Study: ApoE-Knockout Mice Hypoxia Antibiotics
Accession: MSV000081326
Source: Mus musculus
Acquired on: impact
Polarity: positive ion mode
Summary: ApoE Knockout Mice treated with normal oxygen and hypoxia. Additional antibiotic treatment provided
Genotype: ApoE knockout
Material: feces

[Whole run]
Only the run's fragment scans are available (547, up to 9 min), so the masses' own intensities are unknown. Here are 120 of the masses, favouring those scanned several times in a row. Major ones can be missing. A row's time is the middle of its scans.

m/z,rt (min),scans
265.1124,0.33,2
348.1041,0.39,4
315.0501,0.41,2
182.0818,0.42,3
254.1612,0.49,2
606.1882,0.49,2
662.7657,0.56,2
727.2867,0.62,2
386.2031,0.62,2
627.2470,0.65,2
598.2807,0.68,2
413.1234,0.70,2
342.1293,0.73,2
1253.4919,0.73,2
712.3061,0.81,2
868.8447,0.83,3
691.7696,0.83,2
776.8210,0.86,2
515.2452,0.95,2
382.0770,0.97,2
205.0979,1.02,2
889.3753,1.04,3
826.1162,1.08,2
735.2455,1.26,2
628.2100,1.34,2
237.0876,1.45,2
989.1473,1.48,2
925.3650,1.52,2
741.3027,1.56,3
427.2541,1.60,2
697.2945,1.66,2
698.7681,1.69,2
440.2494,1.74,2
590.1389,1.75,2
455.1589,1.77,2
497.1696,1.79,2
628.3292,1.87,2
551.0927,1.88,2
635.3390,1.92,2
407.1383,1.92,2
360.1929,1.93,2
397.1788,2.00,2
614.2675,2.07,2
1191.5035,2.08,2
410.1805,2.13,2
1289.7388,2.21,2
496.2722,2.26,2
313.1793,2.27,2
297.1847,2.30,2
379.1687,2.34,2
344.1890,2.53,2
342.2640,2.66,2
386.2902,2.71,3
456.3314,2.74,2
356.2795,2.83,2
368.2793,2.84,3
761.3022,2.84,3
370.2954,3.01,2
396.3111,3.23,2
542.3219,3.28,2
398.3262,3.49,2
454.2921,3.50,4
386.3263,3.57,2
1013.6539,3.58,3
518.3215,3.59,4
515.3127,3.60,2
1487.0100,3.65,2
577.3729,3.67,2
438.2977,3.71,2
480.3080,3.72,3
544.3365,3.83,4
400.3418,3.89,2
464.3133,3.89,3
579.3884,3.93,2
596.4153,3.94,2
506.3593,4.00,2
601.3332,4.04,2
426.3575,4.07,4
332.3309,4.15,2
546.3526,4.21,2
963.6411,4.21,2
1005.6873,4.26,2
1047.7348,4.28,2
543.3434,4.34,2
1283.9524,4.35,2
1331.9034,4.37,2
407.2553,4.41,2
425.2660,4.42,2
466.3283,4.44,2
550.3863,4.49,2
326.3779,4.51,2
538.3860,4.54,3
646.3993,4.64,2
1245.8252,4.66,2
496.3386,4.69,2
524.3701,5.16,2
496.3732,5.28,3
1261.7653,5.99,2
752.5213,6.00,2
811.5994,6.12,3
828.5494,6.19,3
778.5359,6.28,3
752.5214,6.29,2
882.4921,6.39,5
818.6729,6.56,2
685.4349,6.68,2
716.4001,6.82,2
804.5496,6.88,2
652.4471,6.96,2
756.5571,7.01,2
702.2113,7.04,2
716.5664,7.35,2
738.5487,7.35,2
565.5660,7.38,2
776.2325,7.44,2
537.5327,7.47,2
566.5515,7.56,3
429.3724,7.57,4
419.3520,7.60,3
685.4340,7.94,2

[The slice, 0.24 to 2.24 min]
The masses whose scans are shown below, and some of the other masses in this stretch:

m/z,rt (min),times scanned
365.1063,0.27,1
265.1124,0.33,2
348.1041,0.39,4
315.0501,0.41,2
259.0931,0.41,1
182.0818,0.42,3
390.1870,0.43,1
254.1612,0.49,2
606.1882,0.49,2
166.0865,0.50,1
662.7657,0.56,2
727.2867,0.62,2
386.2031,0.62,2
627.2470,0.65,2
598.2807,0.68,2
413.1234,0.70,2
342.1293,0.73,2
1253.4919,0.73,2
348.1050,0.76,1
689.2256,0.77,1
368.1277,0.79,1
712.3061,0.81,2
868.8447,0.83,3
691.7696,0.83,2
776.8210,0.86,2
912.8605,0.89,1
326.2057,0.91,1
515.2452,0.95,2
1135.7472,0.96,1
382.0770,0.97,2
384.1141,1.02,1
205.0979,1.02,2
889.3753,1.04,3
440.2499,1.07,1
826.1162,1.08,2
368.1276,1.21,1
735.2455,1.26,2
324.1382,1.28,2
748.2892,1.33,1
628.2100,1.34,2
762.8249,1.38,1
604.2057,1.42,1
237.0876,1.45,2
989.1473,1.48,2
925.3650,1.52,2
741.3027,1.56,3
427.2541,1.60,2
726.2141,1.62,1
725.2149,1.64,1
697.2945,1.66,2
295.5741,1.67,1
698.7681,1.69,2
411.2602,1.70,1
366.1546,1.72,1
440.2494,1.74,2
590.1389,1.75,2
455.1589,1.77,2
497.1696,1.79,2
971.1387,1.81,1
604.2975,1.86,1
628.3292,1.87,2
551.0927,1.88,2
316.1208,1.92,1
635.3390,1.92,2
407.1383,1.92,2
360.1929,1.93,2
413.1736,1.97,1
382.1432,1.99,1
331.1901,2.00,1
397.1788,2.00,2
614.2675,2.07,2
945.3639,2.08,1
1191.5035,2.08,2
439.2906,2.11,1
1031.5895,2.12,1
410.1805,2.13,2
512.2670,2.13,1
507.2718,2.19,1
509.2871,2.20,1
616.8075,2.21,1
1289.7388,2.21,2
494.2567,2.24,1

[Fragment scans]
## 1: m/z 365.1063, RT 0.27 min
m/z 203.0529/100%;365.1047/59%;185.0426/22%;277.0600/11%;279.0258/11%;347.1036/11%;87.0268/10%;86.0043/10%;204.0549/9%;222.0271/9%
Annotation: Best ion formula, uncertain: C12H22NaO11+. Confidence 0.84.
Fragment ions:
185.0426: C6H10NaO5+
203.0529: C6H12NaO6+
365.1047: C12H22NaO11+ (precursor)

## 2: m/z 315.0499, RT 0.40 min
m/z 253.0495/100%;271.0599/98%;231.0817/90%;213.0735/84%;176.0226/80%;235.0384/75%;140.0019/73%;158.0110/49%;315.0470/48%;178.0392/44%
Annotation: Best ion formula, uncertain: C16H11O7+. A better scan would help confirm this. Some main peaks are unassigned, so the spectrum may be mixed.

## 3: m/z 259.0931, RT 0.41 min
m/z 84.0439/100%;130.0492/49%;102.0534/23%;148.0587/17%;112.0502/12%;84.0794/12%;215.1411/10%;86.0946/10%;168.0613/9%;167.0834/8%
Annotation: Best ion formula, uncertain: C10H15N2O6+. Confidence 0.66. Class: Carboxylic acids and derivatives.
Fragment ions:
84.0439: C4H6NO+
84.0794: C5H10N+
130.0492: C5H8NO3+
Chance of each structure:
O=C(O)CCC1N=C(O)C(CCC(=O)O)N=C1O as [M+H]+: 0.10
PyroGlu-Glu, O=C(O)CCC(NC(=O)C1CCC(=O)N1)C(=O)O as [M+H]+: 0.04
.gamma.-Glutamyl-L-glutamic Acid, NC(CCC(=O)NC(CCC(=O)O)C(=O)O)C(=O)O as [M+H-H2O]+: 0.04
other: 0.82

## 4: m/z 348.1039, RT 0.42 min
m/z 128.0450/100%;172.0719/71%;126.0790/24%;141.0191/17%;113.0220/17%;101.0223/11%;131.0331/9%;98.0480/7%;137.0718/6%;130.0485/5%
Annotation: [M+H]+ of C12H17N3O9; probably Cc1ncc([N+](=O)[O-])n1CCOC1OC(C(=O)O)C(O)C(O)C1O or a near isomer. Confidence 0.76.
Fragment ions:
101.0223: C4H5O3+
128.0450: C4H6N3O2+
131.0331: C5H7O4+
137.0718: C7H9N2O+
141.0191: C6H5O4+
172.0719: C6H10N3O3+

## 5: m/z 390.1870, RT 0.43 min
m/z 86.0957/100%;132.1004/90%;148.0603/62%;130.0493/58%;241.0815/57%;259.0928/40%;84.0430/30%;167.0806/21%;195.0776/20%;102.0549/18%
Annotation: [M+H]+ of C16H27N3O8; a weak lead is Glu-Glu-Ile, CCC(C)C(NC(=O)C(CCC(=O)O)NC(=O)C(N)CCC(=O)O)C(=O)O or something close to it. Confidence 0.50.
Fragment ions:
84.0430: C4H6NO+
86.0957: C5H12N+
102.0549: C4H8NO2+
130.0493: C5H8NO3+
132.1004: C6H14NO2+
148.0603: C5H10NO4+
167.0806: C8H11N2O2+
195.0776: C12H9N3+•
241.0815: C10H13N2O5+
259.0928: C10H15N2O6+
Chance of each structure for C16H27N3O8 [M+H]+:
Glu-Glu-Ile, CCC(C)C(NC(=O)C(CCC(=O)O)NC(=O)C(N)CCC(=O)O)C(=O)O: 0.13
Glu-Glu-Leu, CC(C)CC(NC(=O)C(CCC(=O)O)NC(=O)C(N)CCC(=O)O)C(=O)O: 0.09
other: 0.78

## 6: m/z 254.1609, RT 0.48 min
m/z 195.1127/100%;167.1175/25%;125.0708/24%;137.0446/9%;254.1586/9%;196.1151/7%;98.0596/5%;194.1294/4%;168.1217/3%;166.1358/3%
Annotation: [M+H]+ of C11H19N5O2; a weak lead is Verpacamide A, NC(N)=NCCCC1NC(=O)C2CCCN2C1=O or something close to it. Confidence 0.65.
Fragment ions:
98.0596: C5H8NO+
125.0708: C6H9N2O+
137.0446: C5H5N4O+
167.1175: C9H15N2O+
194.1294: C10H16N3O+
195.1127: C10H15N2O2+
254.1586: C11H20N5O2+ (precursor)

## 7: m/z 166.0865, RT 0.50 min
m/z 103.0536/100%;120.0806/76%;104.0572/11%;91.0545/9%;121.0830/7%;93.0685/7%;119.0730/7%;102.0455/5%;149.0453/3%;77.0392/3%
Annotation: [M+H]+ of C9H11NO2; a weak lead is Phenylalanine, NC(Cc1ccccc1)C(=O)O or something close to it. Confidence 0.53.
Fragment ions:
91.0545: C7H7+
93.0685: C7H9+
103.0536: C8H7+
120.0806: C8H10N+
Chance of each structure for C9H11NO2 [M+H]+:
Phenylalanine, NC(Cc1ccccc1)C(=O)O: 0.35
other: 0.65

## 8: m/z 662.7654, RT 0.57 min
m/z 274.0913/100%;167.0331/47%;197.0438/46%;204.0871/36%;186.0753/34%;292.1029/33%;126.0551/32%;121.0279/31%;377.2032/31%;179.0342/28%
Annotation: Unassigned.

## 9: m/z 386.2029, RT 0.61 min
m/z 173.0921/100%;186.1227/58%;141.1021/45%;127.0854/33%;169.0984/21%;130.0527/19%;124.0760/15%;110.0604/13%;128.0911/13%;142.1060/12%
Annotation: Ion C16H28N5O6+, likely [M+H]+ of C16H27N5O6; structure open. A better scan would help confirm this. Confidence 0.91.
Fragment ions:
110.0604: C6H8NO+
124.0760: C7H10NO+
127.0854: C6H11N2O+
130.0527: C8H6N2+•
141.1021: C7H13N2O+
173.0921: C7H13N2O3+
186.1227: C8H16N3O2+
Chance of each structure for C16H27N5O6 [M+H]+:
CC(C)C(NC(=O)C(N)CC(N)=O)C(=O)N1CCCC1C(=O)NCC(=O)O (in silico): 0.17
other: 0.83

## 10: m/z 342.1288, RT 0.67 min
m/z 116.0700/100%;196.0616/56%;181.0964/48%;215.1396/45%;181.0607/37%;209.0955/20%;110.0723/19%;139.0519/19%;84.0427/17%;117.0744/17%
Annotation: Ion C14H20N3O7+, likely [M+H]+ of C14H19N3O7; structure open. A better scan would help confirm this. Confidence 0.73.
Fragment ions:
116.0700: C5H10NO2+
181.0607: C8H9N2O3+
181.0964: C9H13N2O2+
196.0616: C12H8N2O+•
209.0955: C13H11N3+•
Chance of each structure:
O=C(O)CC(NC(=O)C1CCC(=O)N1)C(=O)N1CCCC1C(=O)O as [M+H]+ (in silico): 0.10
Glu-Asp-Pro, NC(CCC(=O)O)C(=O)NC(CC(=O)O)C(=O)N1CCCC1C(=O)O as [M+H-H2O]+: 0.03
other: 0.87

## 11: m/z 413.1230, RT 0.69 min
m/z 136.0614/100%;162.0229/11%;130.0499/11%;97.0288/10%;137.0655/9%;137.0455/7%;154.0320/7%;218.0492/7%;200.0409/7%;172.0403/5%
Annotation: Ion C15H21N6O6S+, likely [M+H]+ of C15H20N6O6S; structure open. A better scan would help confirm this. Confidence 0.90.
Fragment ions:
97.0288: C5H5O2+
130.0499: C5H8NO3+
136.0614: C5H6N5+
137.0455: C5H5N4O+
154.0320: C7H8NOS+
200.0409: C5H6N5O4+
Chance of each structure for C15H20N6O6S [M+H]+:
CC(=O)NC(CSCC1OC(n2cnc3c(N)ncnc32)C(O)C1O)C(=O)O (in silico): 0.16
other: 0.84

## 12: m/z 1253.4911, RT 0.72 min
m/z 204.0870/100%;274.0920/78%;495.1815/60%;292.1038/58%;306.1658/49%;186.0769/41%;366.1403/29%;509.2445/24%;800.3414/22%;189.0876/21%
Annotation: Not annotated.

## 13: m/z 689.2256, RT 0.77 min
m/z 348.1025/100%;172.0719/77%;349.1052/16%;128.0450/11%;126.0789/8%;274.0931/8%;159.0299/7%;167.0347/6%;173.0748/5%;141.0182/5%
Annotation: Best ion formula, uncertain: C25H41N2O20+. A better scan would help confirm this. Confidence 0.60.
Fragment ions:
141.0182: C6H5O4+
167.0347: C8H7O4+
274.0931: C11H16NO7+
348.1025: C24H14NO2+

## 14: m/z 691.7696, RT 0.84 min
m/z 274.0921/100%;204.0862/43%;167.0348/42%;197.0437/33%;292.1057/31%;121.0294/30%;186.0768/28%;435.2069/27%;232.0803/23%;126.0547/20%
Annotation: No confident match or formula.

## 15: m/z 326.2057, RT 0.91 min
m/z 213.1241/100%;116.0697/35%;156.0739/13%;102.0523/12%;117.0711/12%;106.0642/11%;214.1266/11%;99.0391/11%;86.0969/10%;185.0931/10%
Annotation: Best ion formula, uncertain: C16H28N3O4+. A better scan would help confirm this. Confidence 0.55.
Fragment ions:
86.0969: C5H12N+
106.0642: C7H8N+
116.0697: C5H10NO2+
213.1241: C10H17N2O3+
Chance of each structure for C16H27N3O4 [M+H]+:
Ile-Pro-Pro, CCC(C)C(N)C(=O)N1CCCC1C(=O)N1CCCC1C(=O)O: 0.24
Leu-Pro-Pro, CC(C)CC(N)C(=O)N1CCCC1C(=O)N1CCCC1C(=O)O: 0.04
other: 0.72

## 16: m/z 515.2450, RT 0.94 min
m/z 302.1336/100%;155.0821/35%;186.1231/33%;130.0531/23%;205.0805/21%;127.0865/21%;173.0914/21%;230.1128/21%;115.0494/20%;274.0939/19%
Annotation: Ion C21H35N6O9+, likely [M+H]+ of C21H34N6O9; structure open. A better scan would help confirm this. Confidence 0.91.
Fragment ions:
115.0494: C4H7N2O2+
127.0865: C6H11N2O+
130.0531: C8H6N2+•
155.0821: C7H11N2O2+
173.0914: C7H13N2O3+
186.1231: C8H16N3O2+
205.0805: C7H13N2O5+
230.1128: C9H16N3O4+
274.0939: C12H12N5O3+
302.1336: C12H20N3O6+
Chance of each structure for C21H34N6O9 [M+H]+:
CC(C)C(NC(=O)C(N)CC(N)=O)C(=O)N1CCCC1C(=O)NCC(=O)NC(CCC(=O)O)C(=O)O (in silico): 0.19
other: 0.81

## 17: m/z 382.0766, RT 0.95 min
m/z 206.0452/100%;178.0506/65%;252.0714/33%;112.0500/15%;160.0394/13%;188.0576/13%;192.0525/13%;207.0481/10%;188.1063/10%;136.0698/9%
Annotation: Best ion formula, uncertain: C16H16NO10+. Confidence 0.78.
Fragment ions:
160.0394: C9H6NO2+
178.0506: C9H8NO3+
188.1063: C12H14NO+
206.0452: C10H8NO4+

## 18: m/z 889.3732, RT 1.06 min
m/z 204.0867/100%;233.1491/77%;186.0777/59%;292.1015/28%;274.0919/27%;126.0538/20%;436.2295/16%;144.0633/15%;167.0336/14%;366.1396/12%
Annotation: Best ion formula, uncertain: C35H61N4O22+. Confidence 0.71.
Fragment ions:
126.0538: C6H8NO2+
186.0777: C11H10N2O+•
204.0867: C8H14NO5+
233.1491: C10H21N2O4+
274.0919: C11H16NO7+
292.1015: C11H18NO8+
366.1396: C14H24NO10+

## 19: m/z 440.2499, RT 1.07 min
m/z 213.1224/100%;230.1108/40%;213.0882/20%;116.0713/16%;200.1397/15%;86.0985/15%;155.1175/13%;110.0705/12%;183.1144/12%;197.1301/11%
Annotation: Low-mass fragments fit 116.0713 C5H10NO2+, 110.0705 C5H8N3+.

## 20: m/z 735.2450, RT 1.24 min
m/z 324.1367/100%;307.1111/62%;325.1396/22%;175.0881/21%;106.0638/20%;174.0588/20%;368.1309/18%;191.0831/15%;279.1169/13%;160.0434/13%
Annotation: Best ion formula, uncertain: C32H43N6O10S2+. Confidence 0.89.
Fragment ions:
106.0638: C7H8N+
160.0434: C6H10NO2S+
174.0588: C7H12NO2S+

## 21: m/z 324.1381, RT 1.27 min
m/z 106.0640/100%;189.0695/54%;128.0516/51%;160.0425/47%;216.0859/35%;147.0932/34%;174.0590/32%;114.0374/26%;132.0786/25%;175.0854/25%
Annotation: [M+H]+ of C15H21N3O3S, probably CC1(C)SC(CNC(=O)C(N)c2ccccc2)NC1C(=O)O. Confidence 0.76.
Fragment ions:
106.0640: C7H8N+ from *C(N)c1ccccc1
114.0374: C5H8NS+
128.0516: C6H10NS+
160.0425: C6H10NO2S+ from *C1NC(C(=O)O)C(C)(C)S1
174.0590: C7H12NO2S+ from *CC1NC(C(=O)O)C(C)(C)S1
175.0854: C10H11N2O+
189.0695: C7H13N2O2S+ from *NCC1NC(C(=O)O)C(C)(C)S1
Chance of each structure for C15H21N3O3S [M+H]+:
CC1(C)SC(CNC(=O)C(N)c2ccccc2)NC1C(=O)O: 0.76
other: 0.24

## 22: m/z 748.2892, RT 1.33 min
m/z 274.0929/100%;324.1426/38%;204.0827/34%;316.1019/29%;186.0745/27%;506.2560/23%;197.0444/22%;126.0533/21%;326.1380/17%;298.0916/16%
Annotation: Unassigned.

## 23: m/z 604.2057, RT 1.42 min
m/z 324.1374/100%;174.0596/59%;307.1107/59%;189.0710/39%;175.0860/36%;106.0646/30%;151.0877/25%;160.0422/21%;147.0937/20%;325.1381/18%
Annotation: Low-mass fragments fit 106.0646 C7H8N+.

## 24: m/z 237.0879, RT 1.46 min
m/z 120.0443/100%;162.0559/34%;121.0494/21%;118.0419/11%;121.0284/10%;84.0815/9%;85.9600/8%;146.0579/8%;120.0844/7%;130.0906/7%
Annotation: Tentatively 2-[(4-acetamidobenzoyl)amino]acetic acid, CC(=O)Nc1ccc(C(=O)NCC(=O)O)cc1 (C11H12N2O4, [M+H]+). A better scan would help confirm this. Confidence 0.59.
Fragment ions:
84.0815: C5H10N+
118.0419: C8H6O+•
120.0443: C7H6NO+
121.0284: C7H5O2+
Chance of each structure for C11H12N2O4 [M+H]+:
2-[(4-acetamidobenzoyl)amino]acetic acid, CC(=O)Nc1ccc(C(=O)NCC(=O)O)cc1: 0.59
other: 0.41

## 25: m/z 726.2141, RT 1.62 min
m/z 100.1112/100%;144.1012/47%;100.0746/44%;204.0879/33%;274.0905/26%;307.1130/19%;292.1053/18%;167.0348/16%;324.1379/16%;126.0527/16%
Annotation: Low-mass fragments fit 100.1112 C6H14N+.

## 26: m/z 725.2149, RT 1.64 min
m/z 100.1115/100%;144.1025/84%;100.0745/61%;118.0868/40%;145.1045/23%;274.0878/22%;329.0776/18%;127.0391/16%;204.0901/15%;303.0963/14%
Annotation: Low-mass fragments fit 144.1025 C7H14NO2+, 118.0868 C5H12NO2+, 100.1115 C6H14N+.

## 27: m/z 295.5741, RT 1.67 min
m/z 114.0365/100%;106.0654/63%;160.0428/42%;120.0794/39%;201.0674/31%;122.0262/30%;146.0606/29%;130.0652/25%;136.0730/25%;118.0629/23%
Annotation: No annotation.

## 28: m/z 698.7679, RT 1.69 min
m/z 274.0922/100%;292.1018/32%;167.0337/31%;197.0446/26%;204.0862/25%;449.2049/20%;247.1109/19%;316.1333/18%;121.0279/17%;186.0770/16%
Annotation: Not annotated.

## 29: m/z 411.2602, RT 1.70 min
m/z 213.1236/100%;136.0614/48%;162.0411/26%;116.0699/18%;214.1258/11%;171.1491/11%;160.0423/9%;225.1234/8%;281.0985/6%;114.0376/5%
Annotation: [M+H]+ of C20H34N4O5; a weak lead is CC(C)C(N)C(=O)NC(C(=O)N1CCCC1C(=O)N1CCCC1C(=O)O)C(C)C or something close to it. Confidence 0.62.
Fragment ions:
116.0699: C5H10NO2+
162.0411: C8H6N2O2+•
171.1491: C9H19N2O+
213.1236: C10H17N2O3+
225.1234: C11H17N2O3+

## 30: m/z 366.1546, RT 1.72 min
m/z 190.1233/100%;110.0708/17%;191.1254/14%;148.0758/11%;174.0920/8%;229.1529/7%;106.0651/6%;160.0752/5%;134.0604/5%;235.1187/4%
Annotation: Best ion formula, uncertain: C18H24NO7+. Confidence 0.71.
Fragment ions:
106.0651: C7H8N+
134.0604: C8H8NO+
148.0758: C9H10NO+
160.0752: C10H10NO+
174.0920: C11H12NO+
190.1233: C12H16NO+
235.1187: C10H19O6+
Chance of each structure for C18H23NO7 [M+H]+:
CC(C)CC1=CC2C(OC(=O)C3OC(O)(CO)C(O)C3O)=CN=C2C=C1: 0.11
other: 0.89

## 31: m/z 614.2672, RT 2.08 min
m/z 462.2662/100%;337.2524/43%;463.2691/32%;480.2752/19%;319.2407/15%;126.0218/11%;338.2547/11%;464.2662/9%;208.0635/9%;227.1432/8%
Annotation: Best ion formula, uncertain: C26H48NO11S2+. This ion alone may not settle the call. Confidence 0.59.
Fragment ions:
126.0218: C2H8NO3S+
208.0635: C7H14NO4S+
227.1432: C16H19O+
319.2407: C24H31+
337.2524: C24H33O+

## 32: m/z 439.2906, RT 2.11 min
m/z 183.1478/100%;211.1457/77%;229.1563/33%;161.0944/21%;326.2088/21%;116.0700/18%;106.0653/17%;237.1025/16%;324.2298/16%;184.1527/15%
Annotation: Ion C22H39N4O5+, likely [M+H]+ of C22H38N4O5; structure open. A better scan would help confirm this. Confidence 0.88.
Fragment ions:
106.0653: C7H8N+
116.0700: C5H10NO2+
161.0944: C9H11N3+•
183.1478: C10H19N2O+
229.1563: C14H19N3+•
237.1025: C15H13N2O+
Chance of each structure for C22H38N4O5 [M+H]+:
CCC(C)C(N)C(=O)N1CCCC1C(=O)NC(CC(C)C)C(=O)N1CCCC1C(=O)O (in silico): 0.06
CC(C)CC(N)C(=O)N1CCCC1C(=O)NC(CC(C)C)C(=O)N1CCCC1C(=O)O (in silico): 0.05
CCC(C)C(NC(=O)C1CCCN1C(=O)C(N)CC(C)C)C(=O)N1CCCC1C(=O)O (in silico): 0.03
other: 0.86

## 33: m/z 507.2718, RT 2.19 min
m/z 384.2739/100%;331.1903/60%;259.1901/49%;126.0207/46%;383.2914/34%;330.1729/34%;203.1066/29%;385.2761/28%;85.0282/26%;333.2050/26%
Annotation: Best ion formula, uncertain: C23H43N2O8S+. A better scan would help confirm this. Confidence 0.73.
Fragment ions:
85.0282: C4H5O2+
203.1066: C13H15O2+
259.1901: C14H27O4+
330.1729: C16H28NO4S+
331.1903: C20H27O4+
333.2050: C20H29O4+
383.2914: C21H39N2O4+
384.2739: C21H38NO5+

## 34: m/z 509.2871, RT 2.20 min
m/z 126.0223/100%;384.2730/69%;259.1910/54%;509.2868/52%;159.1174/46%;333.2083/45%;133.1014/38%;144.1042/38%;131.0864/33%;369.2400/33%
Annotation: Ion C23H45N2O8S+, likely [M+H]+ of C23H44N2O8S; structure open. A better scan would help confirm this. Confidence 0.90.
Fragment ions:
126.0223: C2H8NO3S+
133.1014: C10H13+
159.1174: C12H15+
259.1910: C14H27O4+
333.2083: C17H33O4S+
384.2730: C21H38NO5+
509.2868: C23H45N2O8S+ (precursor)
Chance of each structure for C23H44N2O8S [M+H]+:
C[N+](C)(C)CC(CC(=O)[O-])OC(=O)CCCCCCCCCCCCC(=O)NCCS(=O)(=O)O (in silico): 0.18
other: 0.82

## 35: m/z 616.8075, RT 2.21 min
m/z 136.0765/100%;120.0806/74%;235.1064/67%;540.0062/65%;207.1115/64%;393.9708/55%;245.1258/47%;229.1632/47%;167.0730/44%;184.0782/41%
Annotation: Low-mass fragments fit 136.0765 C8H10NO+, 120.0806 C8H10N+.

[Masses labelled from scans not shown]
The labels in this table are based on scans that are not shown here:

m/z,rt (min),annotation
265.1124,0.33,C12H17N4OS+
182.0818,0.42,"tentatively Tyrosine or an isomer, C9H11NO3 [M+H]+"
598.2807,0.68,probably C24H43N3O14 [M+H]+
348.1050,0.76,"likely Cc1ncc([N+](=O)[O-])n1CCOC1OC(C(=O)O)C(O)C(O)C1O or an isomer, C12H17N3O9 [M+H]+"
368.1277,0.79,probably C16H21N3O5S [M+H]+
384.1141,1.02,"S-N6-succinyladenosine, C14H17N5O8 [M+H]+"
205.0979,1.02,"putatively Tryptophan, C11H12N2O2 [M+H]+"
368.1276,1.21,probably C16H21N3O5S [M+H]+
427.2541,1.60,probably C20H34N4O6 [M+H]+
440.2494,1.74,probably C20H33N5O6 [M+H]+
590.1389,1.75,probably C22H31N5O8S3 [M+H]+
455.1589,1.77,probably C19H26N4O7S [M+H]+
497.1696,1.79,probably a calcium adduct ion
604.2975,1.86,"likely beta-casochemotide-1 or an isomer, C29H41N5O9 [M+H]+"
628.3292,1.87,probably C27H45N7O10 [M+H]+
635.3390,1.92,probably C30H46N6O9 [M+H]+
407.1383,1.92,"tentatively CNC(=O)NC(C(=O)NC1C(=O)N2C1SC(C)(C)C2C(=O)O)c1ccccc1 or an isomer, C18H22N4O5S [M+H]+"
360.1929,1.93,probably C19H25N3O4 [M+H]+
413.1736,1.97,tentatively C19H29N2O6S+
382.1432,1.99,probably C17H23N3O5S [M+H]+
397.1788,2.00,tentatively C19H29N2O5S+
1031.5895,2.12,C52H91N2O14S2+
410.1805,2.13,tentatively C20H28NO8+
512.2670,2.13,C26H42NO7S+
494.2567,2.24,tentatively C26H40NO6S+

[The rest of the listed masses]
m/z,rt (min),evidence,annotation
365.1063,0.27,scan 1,tentatively C12H22NaO11+
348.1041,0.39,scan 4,"likely Cc1ncc([N+](=O)[O-])n1CCOC1OC(C(=O)O)C(O)C(O)C1O or an isomer, C12H17N3O9 [M+H]+"
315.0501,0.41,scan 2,tentatively C16H11O7+ (the spectrum may be mixed)
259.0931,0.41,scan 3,tentatively C10H15N2O6+
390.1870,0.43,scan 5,"tentatively Glu-Glu-Ile or an isomer, C16H27N3O8 [M+H]+"
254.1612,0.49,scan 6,"tentatively Verpacamide A or an isomer, C11H19N5O2 [M+H]+"
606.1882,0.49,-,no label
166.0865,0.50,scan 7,"tentatively Phenylalanine or an isomer, C9H11NO2 [M+H]+"
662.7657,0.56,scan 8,no label
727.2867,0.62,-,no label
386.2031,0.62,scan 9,probably C16H27N5O6 [M+H]+
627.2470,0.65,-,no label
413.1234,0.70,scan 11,probably C15H20N6O6S [M+H]+
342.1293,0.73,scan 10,probably C14H19N3O7 [M+H]+
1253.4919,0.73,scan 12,no label
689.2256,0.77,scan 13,tentatively C25H41N2O20+
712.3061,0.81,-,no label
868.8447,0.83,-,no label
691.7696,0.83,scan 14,no label
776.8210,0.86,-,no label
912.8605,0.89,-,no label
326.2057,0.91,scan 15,tentatively C16H28N3O4+
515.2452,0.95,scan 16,probably C21H34N6O9 [M+H]+
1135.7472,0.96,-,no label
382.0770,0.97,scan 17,tentatively C16H16NO10+
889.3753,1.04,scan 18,tentatively C35H61N4O22+
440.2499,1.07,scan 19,no label
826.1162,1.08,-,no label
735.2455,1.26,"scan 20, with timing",probably [2M+H]+ of the molecule that gives 368.1276 (C16H21N3O5S)
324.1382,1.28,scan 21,"likely CC1(C)SC(CNC(=O)C(N)c2ccccc2)NC1C(=O)O, C15H21N3O3S [M+H]+"
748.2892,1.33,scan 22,no label
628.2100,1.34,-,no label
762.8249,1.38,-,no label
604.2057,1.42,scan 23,no label
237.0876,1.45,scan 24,"tentatively 2-[(4-acetamidobenzoyl)amino]acetic acid, C11H12N2O4 [M+H]+"
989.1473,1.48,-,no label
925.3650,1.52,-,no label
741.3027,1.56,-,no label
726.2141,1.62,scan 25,no label
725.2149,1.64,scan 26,no label
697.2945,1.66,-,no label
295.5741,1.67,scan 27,no label
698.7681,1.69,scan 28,no label
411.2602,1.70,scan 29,"tentatively CC(C)C(N)C(=O)NC(C(=O)N1CCCC1C(=O)N1CCCC1C(=O)O)C(C)C or an isomer, C20H34N4O5 [M+H]+"
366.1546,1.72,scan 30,tentatively C18H24NO7+
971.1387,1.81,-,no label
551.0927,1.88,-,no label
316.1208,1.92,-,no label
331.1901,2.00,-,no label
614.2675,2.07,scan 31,tentatively C26H48NO11S2+
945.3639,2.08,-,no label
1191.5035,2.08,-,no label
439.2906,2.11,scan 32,probably C22H38N4O5 [M+H]+
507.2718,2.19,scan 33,tentatively C23H43N2O8S+
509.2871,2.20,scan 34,probably C23H44N2O8S [M+H]+
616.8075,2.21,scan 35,no label
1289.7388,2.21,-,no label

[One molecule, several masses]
- At 1.21 min, 2 masses probably come from one molecule, C16H21N3O5S: 368.1276 [M+H]+ and 735.2455 [2M+H]+.